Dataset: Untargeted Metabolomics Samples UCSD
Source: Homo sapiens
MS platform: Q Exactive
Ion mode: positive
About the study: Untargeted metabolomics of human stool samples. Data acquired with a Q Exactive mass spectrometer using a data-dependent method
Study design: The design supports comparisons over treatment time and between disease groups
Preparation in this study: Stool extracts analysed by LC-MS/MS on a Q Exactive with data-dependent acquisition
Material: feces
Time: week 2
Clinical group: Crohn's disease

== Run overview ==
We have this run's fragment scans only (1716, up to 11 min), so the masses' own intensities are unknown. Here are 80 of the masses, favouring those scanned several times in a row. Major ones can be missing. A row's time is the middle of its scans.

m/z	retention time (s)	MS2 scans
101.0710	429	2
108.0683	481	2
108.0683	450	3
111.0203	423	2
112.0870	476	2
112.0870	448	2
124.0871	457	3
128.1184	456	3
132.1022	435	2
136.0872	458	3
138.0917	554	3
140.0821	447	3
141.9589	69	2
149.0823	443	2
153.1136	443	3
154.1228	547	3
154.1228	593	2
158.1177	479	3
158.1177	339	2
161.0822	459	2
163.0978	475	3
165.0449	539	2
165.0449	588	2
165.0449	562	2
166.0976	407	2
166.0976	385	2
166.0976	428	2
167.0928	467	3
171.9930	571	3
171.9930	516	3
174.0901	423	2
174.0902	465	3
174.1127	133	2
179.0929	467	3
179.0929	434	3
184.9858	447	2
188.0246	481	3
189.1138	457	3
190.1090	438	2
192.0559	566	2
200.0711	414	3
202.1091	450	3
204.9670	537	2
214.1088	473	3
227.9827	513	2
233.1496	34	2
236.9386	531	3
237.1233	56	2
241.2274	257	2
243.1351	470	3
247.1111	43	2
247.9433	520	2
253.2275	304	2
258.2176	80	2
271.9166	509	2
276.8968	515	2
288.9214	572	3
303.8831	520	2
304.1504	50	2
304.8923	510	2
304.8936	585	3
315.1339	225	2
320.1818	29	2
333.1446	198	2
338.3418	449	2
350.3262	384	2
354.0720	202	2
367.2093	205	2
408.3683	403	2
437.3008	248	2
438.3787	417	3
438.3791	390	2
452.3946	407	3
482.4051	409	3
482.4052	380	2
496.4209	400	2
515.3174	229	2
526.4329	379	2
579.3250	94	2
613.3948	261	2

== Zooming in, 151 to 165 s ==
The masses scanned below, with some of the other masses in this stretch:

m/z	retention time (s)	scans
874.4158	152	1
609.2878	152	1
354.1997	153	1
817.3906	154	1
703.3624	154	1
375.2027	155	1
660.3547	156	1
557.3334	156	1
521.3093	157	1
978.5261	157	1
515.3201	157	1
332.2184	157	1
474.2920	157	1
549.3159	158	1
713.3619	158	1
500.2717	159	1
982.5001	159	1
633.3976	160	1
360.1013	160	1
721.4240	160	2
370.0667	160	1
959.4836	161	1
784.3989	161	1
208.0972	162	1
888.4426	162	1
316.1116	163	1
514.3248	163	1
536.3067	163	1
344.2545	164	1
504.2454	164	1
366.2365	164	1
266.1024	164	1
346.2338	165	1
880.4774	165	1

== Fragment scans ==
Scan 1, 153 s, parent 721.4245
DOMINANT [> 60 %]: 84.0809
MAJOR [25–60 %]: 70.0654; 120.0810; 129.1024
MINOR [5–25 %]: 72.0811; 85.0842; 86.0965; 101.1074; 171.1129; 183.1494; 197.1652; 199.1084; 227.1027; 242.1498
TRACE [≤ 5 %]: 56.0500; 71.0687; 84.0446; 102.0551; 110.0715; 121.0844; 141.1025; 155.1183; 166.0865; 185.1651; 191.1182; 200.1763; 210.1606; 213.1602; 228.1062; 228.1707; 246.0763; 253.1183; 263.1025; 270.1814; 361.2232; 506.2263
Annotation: Ion formula probably C34H57N8O9+.
Assigned peaks: 70.0654: C4H8N+ | 72.0811: C4H10N+ | 84.0809: C5H10N+ | 86.0965: C5H12N+ | 101.1074: C5H13N2+ | 120.0810: C8H10N+ | 129.1024: C6H13N2O+ | 141.1025: C7H13N2O+ | 171.1129: C8H15N2O2+ | 183.1494: C10H19N2O+ | 197.1652: C11H21N2O+ | 199.1084: C9H15N2O3+ | 210.1606: C11H20N3O+ | 227.1027: C10H15N2O4+ | 242.1498: C11H20N3O3+ | 253.1183: C12H17N2O4+

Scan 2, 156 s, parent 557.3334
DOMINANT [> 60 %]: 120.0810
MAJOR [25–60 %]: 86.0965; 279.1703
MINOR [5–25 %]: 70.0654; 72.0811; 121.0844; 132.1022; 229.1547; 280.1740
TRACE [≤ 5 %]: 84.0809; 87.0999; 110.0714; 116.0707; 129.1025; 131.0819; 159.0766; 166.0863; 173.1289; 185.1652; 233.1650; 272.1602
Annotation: Ion formula probably C30H45N4O6+.
Assigned peaks: 70.0654: C4H8N+ | 72.0811: C4H10N+ | 86.0965: C5H12N+ | 120.0810: C8H10N+ | 132.1022: C6H14NO2+ | 159.0766: C6H11N2O3+ | 166.0863: C9H12NO2+ | 229.1547: C11H21N2O3+ | 279.1703: C15H23N2O3+

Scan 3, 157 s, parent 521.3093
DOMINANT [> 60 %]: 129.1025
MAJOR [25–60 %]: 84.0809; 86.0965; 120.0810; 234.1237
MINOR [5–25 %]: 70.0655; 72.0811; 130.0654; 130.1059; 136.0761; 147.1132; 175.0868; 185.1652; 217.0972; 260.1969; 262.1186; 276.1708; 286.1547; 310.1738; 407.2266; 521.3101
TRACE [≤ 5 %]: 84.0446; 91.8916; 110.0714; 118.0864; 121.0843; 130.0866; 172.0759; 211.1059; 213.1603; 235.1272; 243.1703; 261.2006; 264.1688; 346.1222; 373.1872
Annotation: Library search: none. Formula: undetermined. Low-mass fragments fit 147.1132 C6H15N2O2+, 136.0761 C8H10NO+, 130.0654 C9H8N+, 129.1025 C6H13N2O+, 120.0810 C8H10N+, 86.0965 C5H12N+, 84.0809 C5H10N+, 72.0811 C4H10N+, 70.0655 C4H8N+. Possible markers: 120.0810 (phenylalanine immonium), 86.0965 (leucine or isoleucine immonium), 84.0809 (lysine or pipecolate immonium).

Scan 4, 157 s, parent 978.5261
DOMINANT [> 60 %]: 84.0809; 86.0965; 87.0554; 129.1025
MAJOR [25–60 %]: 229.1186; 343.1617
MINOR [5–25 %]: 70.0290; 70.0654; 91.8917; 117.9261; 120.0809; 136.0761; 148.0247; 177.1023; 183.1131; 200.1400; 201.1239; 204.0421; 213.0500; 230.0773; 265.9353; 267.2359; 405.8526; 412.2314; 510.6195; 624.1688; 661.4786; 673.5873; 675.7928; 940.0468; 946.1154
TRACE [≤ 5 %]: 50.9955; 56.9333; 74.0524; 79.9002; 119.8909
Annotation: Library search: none. Formula: undetermined. Low-mass fragments fit 136.0761 C8H10NO+, 129.1025 C6H13N2O+, 120.0809 C8H10N+, 87.0554 C3H7N2O+, 86.0965 C5H12N+, 84.0809 C5H10N+, 70.0654 C4H8N+, 70.0290 C3H4NO+. Possible markers: 136.0761 (tyrosine immonium), 120.0809 (phenylalanine immonium), 86.0965 (leucine or isoleucine immonium).

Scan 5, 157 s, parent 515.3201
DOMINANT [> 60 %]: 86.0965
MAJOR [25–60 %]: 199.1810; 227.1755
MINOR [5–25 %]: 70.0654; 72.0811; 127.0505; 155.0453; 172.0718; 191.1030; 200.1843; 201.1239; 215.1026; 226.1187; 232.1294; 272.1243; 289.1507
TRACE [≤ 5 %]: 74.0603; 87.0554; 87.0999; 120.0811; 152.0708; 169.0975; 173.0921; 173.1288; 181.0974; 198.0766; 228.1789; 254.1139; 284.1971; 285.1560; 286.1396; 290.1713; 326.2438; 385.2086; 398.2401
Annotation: Ion formula probably C23H43N6O7+. This spectrum alone may not be enough to confirm it.
Assigned peaks: 70.0654: C4H8N+ | 72.0811: C4H10N+ | 86.0965: C5H12N+ | 127.0505: C5H7N2O2+ | 155.0453: C6H7N2O3+ | 172.0718: C6H10N3O3+ | 191.1030: C7H15N2O4+ | 198.0766: C9H12NO4+ | 199.1810: C11H23N2O+ | 201.1239: C9H17N2O3+ | 215.1026: C9H15N2O4+ | 226.1187: C10H16N3O3+ | 227.1755: C12H23N2O2+ | 232.1294: C9H18N3O4+ | 272.1243: C11H18N3O5+ | 284.1971: C14H26N3O3+ | 286.1396: C12H20N3O5+ | 289.1507: C11H21N4O5+ | 398.2401: C18H32N5O5+

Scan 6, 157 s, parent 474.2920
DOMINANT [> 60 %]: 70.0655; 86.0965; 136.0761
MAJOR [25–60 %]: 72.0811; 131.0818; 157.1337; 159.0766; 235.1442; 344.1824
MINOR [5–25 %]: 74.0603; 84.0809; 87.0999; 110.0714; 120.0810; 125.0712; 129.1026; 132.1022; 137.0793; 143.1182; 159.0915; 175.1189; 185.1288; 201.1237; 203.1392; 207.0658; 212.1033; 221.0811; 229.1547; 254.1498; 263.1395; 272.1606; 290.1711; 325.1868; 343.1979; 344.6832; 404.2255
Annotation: Ion formula probably C21H40N5O7+.
Assigned peaks: 70.0655: C4H8N+ | 72.0811: C4H10N+ | 74.0603: C3H8NO+ | 84.0809: C5H10N+ | 86.0965: C5H12N+ | 110.0714: C5H8N3+ | 120.0810: C8H10N+ | 125.0712: C6H9N2O+ | 129.1026: C6H13N2O+ | 131.0818: C5H11N2O2+ | 132.1022: C6H14NO2+ | 136.0761: C8H10NO+ | 143.1182: C7H15N2O+ | 157.1337: C8H17N2O+ | 159.0766: C6H11N2O3+ | 159.0915: C10H11N2+ | 175.1189: C6H15N4O2+ | 185.1288: C9H17N2O2+ | 201.1237: C9H17N2O3+ | 203.1392: C9H19N2O3+ | 207.0658: C11H11O4+ | 212.1033: C9H14N3O3+ | 221.0811: C12H13O4+ | 229.1547: C11H21N2O3+ | 235.1442: C13H19N2O2+ | 254.1498: C12H20N3O3+ | 272.1606: C12H22N3O4+ | 290.1711: C12H24N3O5+ | 325.1868: C15H25N4O4+ | 343.1979: C15H27N4O5+ | 344.1824: C15H26N3O6+

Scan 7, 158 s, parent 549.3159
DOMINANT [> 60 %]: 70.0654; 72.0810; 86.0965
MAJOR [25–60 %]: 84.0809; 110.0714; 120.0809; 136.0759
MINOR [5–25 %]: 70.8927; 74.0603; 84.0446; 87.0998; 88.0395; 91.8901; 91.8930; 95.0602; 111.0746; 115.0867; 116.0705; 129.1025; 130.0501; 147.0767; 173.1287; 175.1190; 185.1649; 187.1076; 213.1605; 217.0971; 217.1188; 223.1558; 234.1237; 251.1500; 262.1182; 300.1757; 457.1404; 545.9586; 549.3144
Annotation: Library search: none. Formula: undetermined. Low-mass fragments fit 173.1287 C8H17N2O2+, 147.0767 C5H11N2O3+, 136.0759 C8H10NO+, 130.0501 C5H8NO3+, 129.1025 C6H13N2O+, 120.0809 C8H10N+, 116.0705 C5H10NO2+, 115.0867 C5H11N2O+, 110.0714 C5H8N3+, 95.0602 C5H7N2+, 88.0395 C3H6NO2+, 86.0965 C5H12N+, 84.0809 C5H10N+, 84.0446 C4H6NO+, 74.0603 C3H8NO+, 72.0810 C4H10N+, 70.0654 C4H8N+. Possible markers: 136.0759 (tyrosine immonium), 120.0809 (phenylalanine immonium), 110.0714 (histidine immonium).

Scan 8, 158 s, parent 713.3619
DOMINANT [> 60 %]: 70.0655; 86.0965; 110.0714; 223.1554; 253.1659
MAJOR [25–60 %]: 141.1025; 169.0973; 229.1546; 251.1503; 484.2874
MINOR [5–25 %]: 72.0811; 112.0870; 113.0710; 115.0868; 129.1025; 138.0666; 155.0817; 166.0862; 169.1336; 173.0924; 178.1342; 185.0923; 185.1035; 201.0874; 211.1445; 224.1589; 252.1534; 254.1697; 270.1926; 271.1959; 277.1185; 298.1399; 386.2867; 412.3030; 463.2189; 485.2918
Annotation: Ion formula probably C34H49N8O9+.
Assigned peaks: 70.0655: C4H8N+ | 72.0811: C4H10N+ | 86.0965: C5H12N+ | 110.0714: C5H8N3+ | 112.0870: C5H10N3+ | 113.0710: C5H9N2O+ | 115.0868: C5H11N2O+ | 129.1025: C6H13N2O+ | 138.0666: C6H8N3O+ | 141.1025: C7H13N2O+ | 155.0817: C7H11N2O2+ | 166.0862: C9H12NO2+ | 169.0973: C8H13N2O2+ | 169.1336: C9H17N2O+ | 173.0924: C7H13N2O3+ | 178.1342: C10H16N3+ | 185.0923: C8H13N2O3+ | 185.1035: C7H13N4O2+ | 201.0874: C8H13N2O4+ | 211.1445: C11H19N2O2+ | 223.1554: C11H19N4O+ | 229.1546: C11H21N2O3+ | 251.1503: C12H19N4O2+ | 253.1659: C12H21N4O2+ | 270.1926: C12H24N5O2+ | 277.1185: C14H17N2O4+ | 298.1399: C13H20N3O5+ | 386.2867: C17H36N7O3+ | 463.2189: C22H31N4O7+ | 484.2874: C21H38N7O6+

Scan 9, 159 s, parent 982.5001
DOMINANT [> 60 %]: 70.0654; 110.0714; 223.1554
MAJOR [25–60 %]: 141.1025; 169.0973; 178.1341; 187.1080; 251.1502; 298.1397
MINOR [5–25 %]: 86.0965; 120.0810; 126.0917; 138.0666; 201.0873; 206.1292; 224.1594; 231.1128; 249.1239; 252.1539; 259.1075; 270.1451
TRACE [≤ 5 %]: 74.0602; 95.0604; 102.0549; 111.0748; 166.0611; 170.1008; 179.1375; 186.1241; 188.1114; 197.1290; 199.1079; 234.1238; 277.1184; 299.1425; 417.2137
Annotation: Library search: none. Formula: undetermined. Low-mass fragments fit 169.0973 C8H13N2O2+, 141.1025 C7H13N2O+, 138.0666 C6H8N3O+, 126.0917 C7H12NO+, 120.0810 C8H10N+, 110.0714 C5H8N3+, 86.0965 C5H12N+, 70.0654 C4H8N+. Possible markers: 110.0714 (histidine immonium), 70.0654 (proline immonium).

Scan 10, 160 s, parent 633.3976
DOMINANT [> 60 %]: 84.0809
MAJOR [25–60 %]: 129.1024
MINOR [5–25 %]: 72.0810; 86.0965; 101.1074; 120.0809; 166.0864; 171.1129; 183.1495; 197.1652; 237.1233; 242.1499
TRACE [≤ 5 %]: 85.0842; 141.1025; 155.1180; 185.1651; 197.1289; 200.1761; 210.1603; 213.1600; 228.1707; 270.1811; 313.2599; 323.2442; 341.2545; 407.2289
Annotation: Ion formula probably C32H53N6O7+.
Assigned peaks: 72.0810: C4H10N+ | 84.0809: C5H10N+ | 86.0965: C5H12N+ | 101.1074: C5H13N2+ | 120.0809: C8H10N+ | 129.1024: C6H13N2O+ | 166.0864: C9H12NO2+ | 171.1129: C8H15N2O2+ | 183.1495: C10H19N2O+ | 197.1652: C11H21N2O+ | 210.1603: C11H20N3O+ | 237.1233: C12H17N2O3+ | 242.1499: C11H20N3O3+

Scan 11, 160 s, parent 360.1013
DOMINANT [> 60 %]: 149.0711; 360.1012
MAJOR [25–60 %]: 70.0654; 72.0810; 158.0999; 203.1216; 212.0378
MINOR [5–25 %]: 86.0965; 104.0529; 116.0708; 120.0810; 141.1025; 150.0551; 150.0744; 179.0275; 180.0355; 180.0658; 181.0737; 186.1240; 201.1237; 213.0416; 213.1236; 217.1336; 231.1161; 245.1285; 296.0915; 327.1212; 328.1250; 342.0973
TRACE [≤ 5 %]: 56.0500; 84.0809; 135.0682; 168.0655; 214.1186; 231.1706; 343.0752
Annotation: Likely Omeprazole sulfide 5-carboxylic acid, COc1ccc2nc(SCc3ncc(C(=O)O)c(OC)c3C)[nH]c2c1 (C17H17N3O4S, [M+H]+). Class: Benzimidazoles.
Assigned peaks: 56.0500: C3H6N+ | 70.0654: C4H8N+ | 72.0810: C4H10N+ | 84.0809: C5H10N+ | 86.0965: C5H12N+ | 104.0529: C4H10NS+ | 116.0708: C5H10NO2+ | 120.0810: C8H10N+ | 141.1025: C7H13N2O+ | 149.0711: C8H9N2O+ | 150.0551: C8H8NO2+ | 179.0275: C8H7N2OS+ | 180.0658: C9H10NO3+ | 212.0378: C9H10NO3S+ | 245.1285: C14H17N2O2+ | 296.0915: C17H14NO4+ (loss of H4N2S) | 327.1212: C17H17N3O4+• | 360.1012: precursor
Structure candidates for C17H17N3O4S [M+H]+, most likely first: Omeprazole sulfide 5-carboxylic acid, COc1ccc2nc(SCc3ncc(C(=O)O)c(OC)c3C)[nH]c2c1, p=87% | something else, p=13%

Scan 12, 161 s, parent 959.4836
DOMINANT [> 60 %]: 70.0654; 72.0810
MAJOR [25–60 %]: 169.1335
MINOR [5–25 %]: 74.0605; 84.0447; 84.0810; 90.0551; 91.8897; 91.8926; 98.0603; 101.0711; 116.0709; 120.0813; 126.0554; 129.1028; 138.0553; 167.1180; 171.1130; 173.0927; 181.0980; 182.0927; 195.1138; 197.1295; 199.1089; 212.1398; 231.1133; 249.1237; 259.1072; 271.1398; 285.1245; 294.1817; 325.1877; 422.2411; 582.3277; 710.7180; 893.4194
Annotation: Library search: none. Formula: undetermined. Low-mass fragments fit 173.0927 C7H13N2O3+, 171.1130 C8H15N2O2+, 169.1335 C9H17N2O+, 167.1180 C9H15N2O+, 138.0553 C7H8NO2+, 129.1028 C6H13N2O+, 126.0554 C6H8NO2+, 120.0813 C8H10N+, 116.0709 C5H10NO2+, 101.0711 C4H9N2O+, 98.0603 C5H8NO+, 90.0551 C3H8NO2+, 84.0810 C5H10N+, 84.0447 C4H6NO+, 74.0605 C3H8NO+, 72.0810 C4H10N+, 70.0654 C4H8N+. Possible markers: 120.0813 (phenylalanine immonium), 70.0654 (proline immonium).

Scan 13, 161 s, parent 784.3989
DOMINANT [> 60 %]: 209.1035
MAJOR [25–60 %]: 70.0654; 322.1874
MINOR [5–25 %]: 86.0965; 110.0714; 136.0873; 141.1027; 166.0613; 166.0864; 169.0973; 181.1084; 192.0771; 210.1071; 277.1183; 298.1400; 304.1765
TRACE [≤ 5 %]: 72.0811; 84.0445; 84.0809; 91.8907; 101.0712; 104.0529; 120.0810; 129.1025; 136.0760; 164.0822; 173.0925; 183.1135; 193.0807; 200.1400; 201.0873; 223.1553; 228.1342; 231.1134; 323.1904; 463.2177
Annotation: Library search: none. Formula: undetermined. Low-mass fragments fit 169.0973 C8H13N2O2+, 141.1027 C7H13N2O+, 136.0873 C7H10N3+, 110.0714 C5H8N3+, 86.0965 C5H12N+, 70.0654 C4H8N+. Possible markers: 70.0654 (proline immonium).

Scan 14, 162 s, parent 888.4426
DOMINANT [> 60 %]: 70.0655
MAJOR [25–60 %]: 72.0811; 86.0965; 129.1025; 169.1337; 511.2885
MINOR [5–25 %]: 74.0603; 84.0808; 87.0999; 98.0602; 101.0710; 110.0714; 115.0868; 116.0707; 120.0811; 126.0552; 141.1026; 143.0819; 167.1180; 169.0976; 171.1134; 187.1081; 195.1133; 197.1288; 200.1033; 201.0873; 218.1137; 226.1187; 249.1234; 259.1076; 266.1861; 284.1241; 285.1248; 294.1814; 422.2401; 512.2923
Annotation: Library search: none. Formula: undetermined. Low-mass fragments fit 171.1134 C8H15N2O2+, 169.1337 C9H17N2O+, 169.0976 C8H13N2O2+, 167.1180 C9H15N2O+, 143.0819 C6H11N2O2+, 141.1026 C7H13N2O+, 129.1025 C6H13N2O+, 126.0552 C6H8NO2+, 120.0811 C8H10N+, 116.0707 C5H10NO2+, 115.0868 C5H11N2O+, 110.0714 C5H8N3+, 101.0710 C4H9N2O+, 98.0602 C5H8NO+, 86.0965 C5H12N+, 84.0808 C5H10N+, 74.0603 C3H8NO+, 72.0811 C4H10N+, 70.0655 C4H8N+. Possible markers: 120.0811 (phenylalanine immonium), 110.0714 (histidine immonium), 86.0965 (leucine or isoleucine immonium).

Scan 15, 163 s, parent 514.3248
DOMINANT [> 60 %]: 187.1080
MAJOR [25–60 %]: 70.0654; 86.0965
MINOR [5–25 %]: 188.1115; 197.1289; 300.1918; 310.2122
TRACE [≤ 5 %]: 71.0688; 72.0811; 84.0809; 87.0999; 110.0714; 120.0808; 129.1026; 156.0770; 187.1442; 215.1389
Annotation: Ion formula probably C24H44N5O7+.
Assigned peaks: 70.0654: C4H8N+ | 86.0965: C5H12N+ | 187.1080: C8H15N2O3+ | 187.1442: C9H19N2O2+ | 197.1289: C10H17N2O2+ | 215.1389: C10H19N2O3+ | 300.1918: C14H26N3O4+ | 310.2122: C16H28N3O3+

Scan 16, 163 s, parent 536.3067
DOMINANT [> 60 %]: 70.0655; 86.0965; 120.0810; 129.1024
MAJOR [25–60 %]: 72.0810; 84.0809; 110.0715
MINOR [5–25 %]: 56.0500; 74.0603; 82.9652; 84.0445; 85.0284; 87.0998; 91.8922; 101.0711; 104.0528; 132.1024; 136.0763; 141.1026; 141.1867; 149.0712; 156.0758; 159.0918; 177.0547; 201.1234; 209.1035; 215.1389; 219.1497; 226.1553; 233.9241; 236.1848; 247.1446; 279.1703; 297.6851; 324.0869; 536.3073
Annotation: C26H42N5O7+; most likely C26H41N5O7 as [M+H]+. No structure assigned. A better scan would help confirm this.
Assigned peaks: 56.0500: C3H6N+ | 70.0655: C4H8N+ | 72.0810: C4H10N+ | 74.0603: C3H8NO+ | 84.0445: C4H6NO+ | 84.0809: C5H10N+ | 85.0284: C4H5O2+ | 86.0965: C5H12N+ | 101.0711: C4H9N2O+ | 110.0715: C5H8N3+ | 120.0810: C8H10N+ | 129.1024: C6H13N2O+ | 132.1024: C6H14NO2+ | 136.0763: C8H10NO+ | 141.1026: C7H13N2O+ | 149.0712: C8H9N2O+ | 159.0918: C10H11N2+ | 177.0547: C10H9O3+ | 201.1234: C9H17N2O3+ | 209.1035: C9H13N4O2+ | 215.1389: C10H19N2O3+ | 219.1497: C13H19N2O+ | 226.1553: C11H20N3O2+ | 247.1446: C14H19N2O2+ | 279.1703: C15H23N2O3+ | 536.3073: precursor

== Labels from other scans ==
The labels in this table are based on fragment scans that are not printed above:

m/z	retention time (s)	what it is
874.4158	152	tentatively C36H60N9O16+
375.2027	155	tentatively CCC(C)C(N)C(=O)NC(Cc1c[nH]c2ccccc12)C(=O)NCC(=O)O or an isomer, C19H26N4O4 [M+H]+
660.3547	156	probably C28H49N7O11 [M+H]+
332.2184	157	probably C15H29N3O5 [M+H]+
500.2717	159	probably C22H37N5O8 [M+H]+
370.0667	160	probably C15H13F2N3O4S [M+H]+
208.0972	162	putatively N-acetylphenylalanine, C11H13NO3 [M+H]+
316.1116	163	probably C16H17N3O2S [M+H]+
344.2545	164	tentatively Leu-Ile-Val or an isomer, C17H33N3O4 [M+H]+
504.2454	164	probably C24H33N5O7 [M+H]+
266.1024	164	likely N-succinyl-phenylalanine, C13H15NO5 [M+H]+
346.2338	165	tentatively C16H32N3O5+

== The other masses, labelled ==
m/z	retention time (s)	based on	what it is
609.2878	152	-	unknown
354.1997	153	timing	probably [M+Na]+ of the molecule that gives 332.2184 (C15H29N3O5)
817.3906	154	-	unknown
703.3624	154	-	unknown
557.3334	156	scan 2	tentatively C30H45N4O6+
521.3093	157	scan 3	unknown
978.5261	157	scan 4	unknown
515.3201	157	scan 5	tentatively C23H43N6O7+
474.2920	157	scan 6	tentatively C21H40N5O7+
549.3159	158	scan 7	unknown
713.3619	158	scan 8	tentatively C34H49N8O9+
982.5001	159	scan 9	unknown
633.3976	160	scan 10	tentatively C32H53N6O7+
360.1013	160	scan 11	likely Omeprazole sulfide 5-carboxylic acid, C17H17N3O4S [M+H]+
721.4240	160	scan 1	tentatively C34H57N8O9+
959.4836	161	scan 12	unknown
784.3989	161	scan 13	unknown
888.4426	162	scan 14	unknown
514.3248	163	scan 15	tentatively C24H44N5O7+
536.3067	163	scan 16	probably C26H41N5O7 [M+H]+
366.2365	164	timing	probably [M+Na]+ of the molecule that gives 344.2545 (tentatively Leu-Ile-Val or an isomer)
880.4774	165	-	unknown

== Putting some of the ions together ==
- At 157 s, 2 masses probably come from one molecule, C15H29N3O5: 332.2184 [M+H]+ and 354.1997 [M+Na]+.
- At 164 s, 2 masses probably come from one molecule, tentatively Leu-Ile-Val or an isomer (C17H33N3O4): 344.2545 [M+H]+ and 366.2365 [M+Na]+.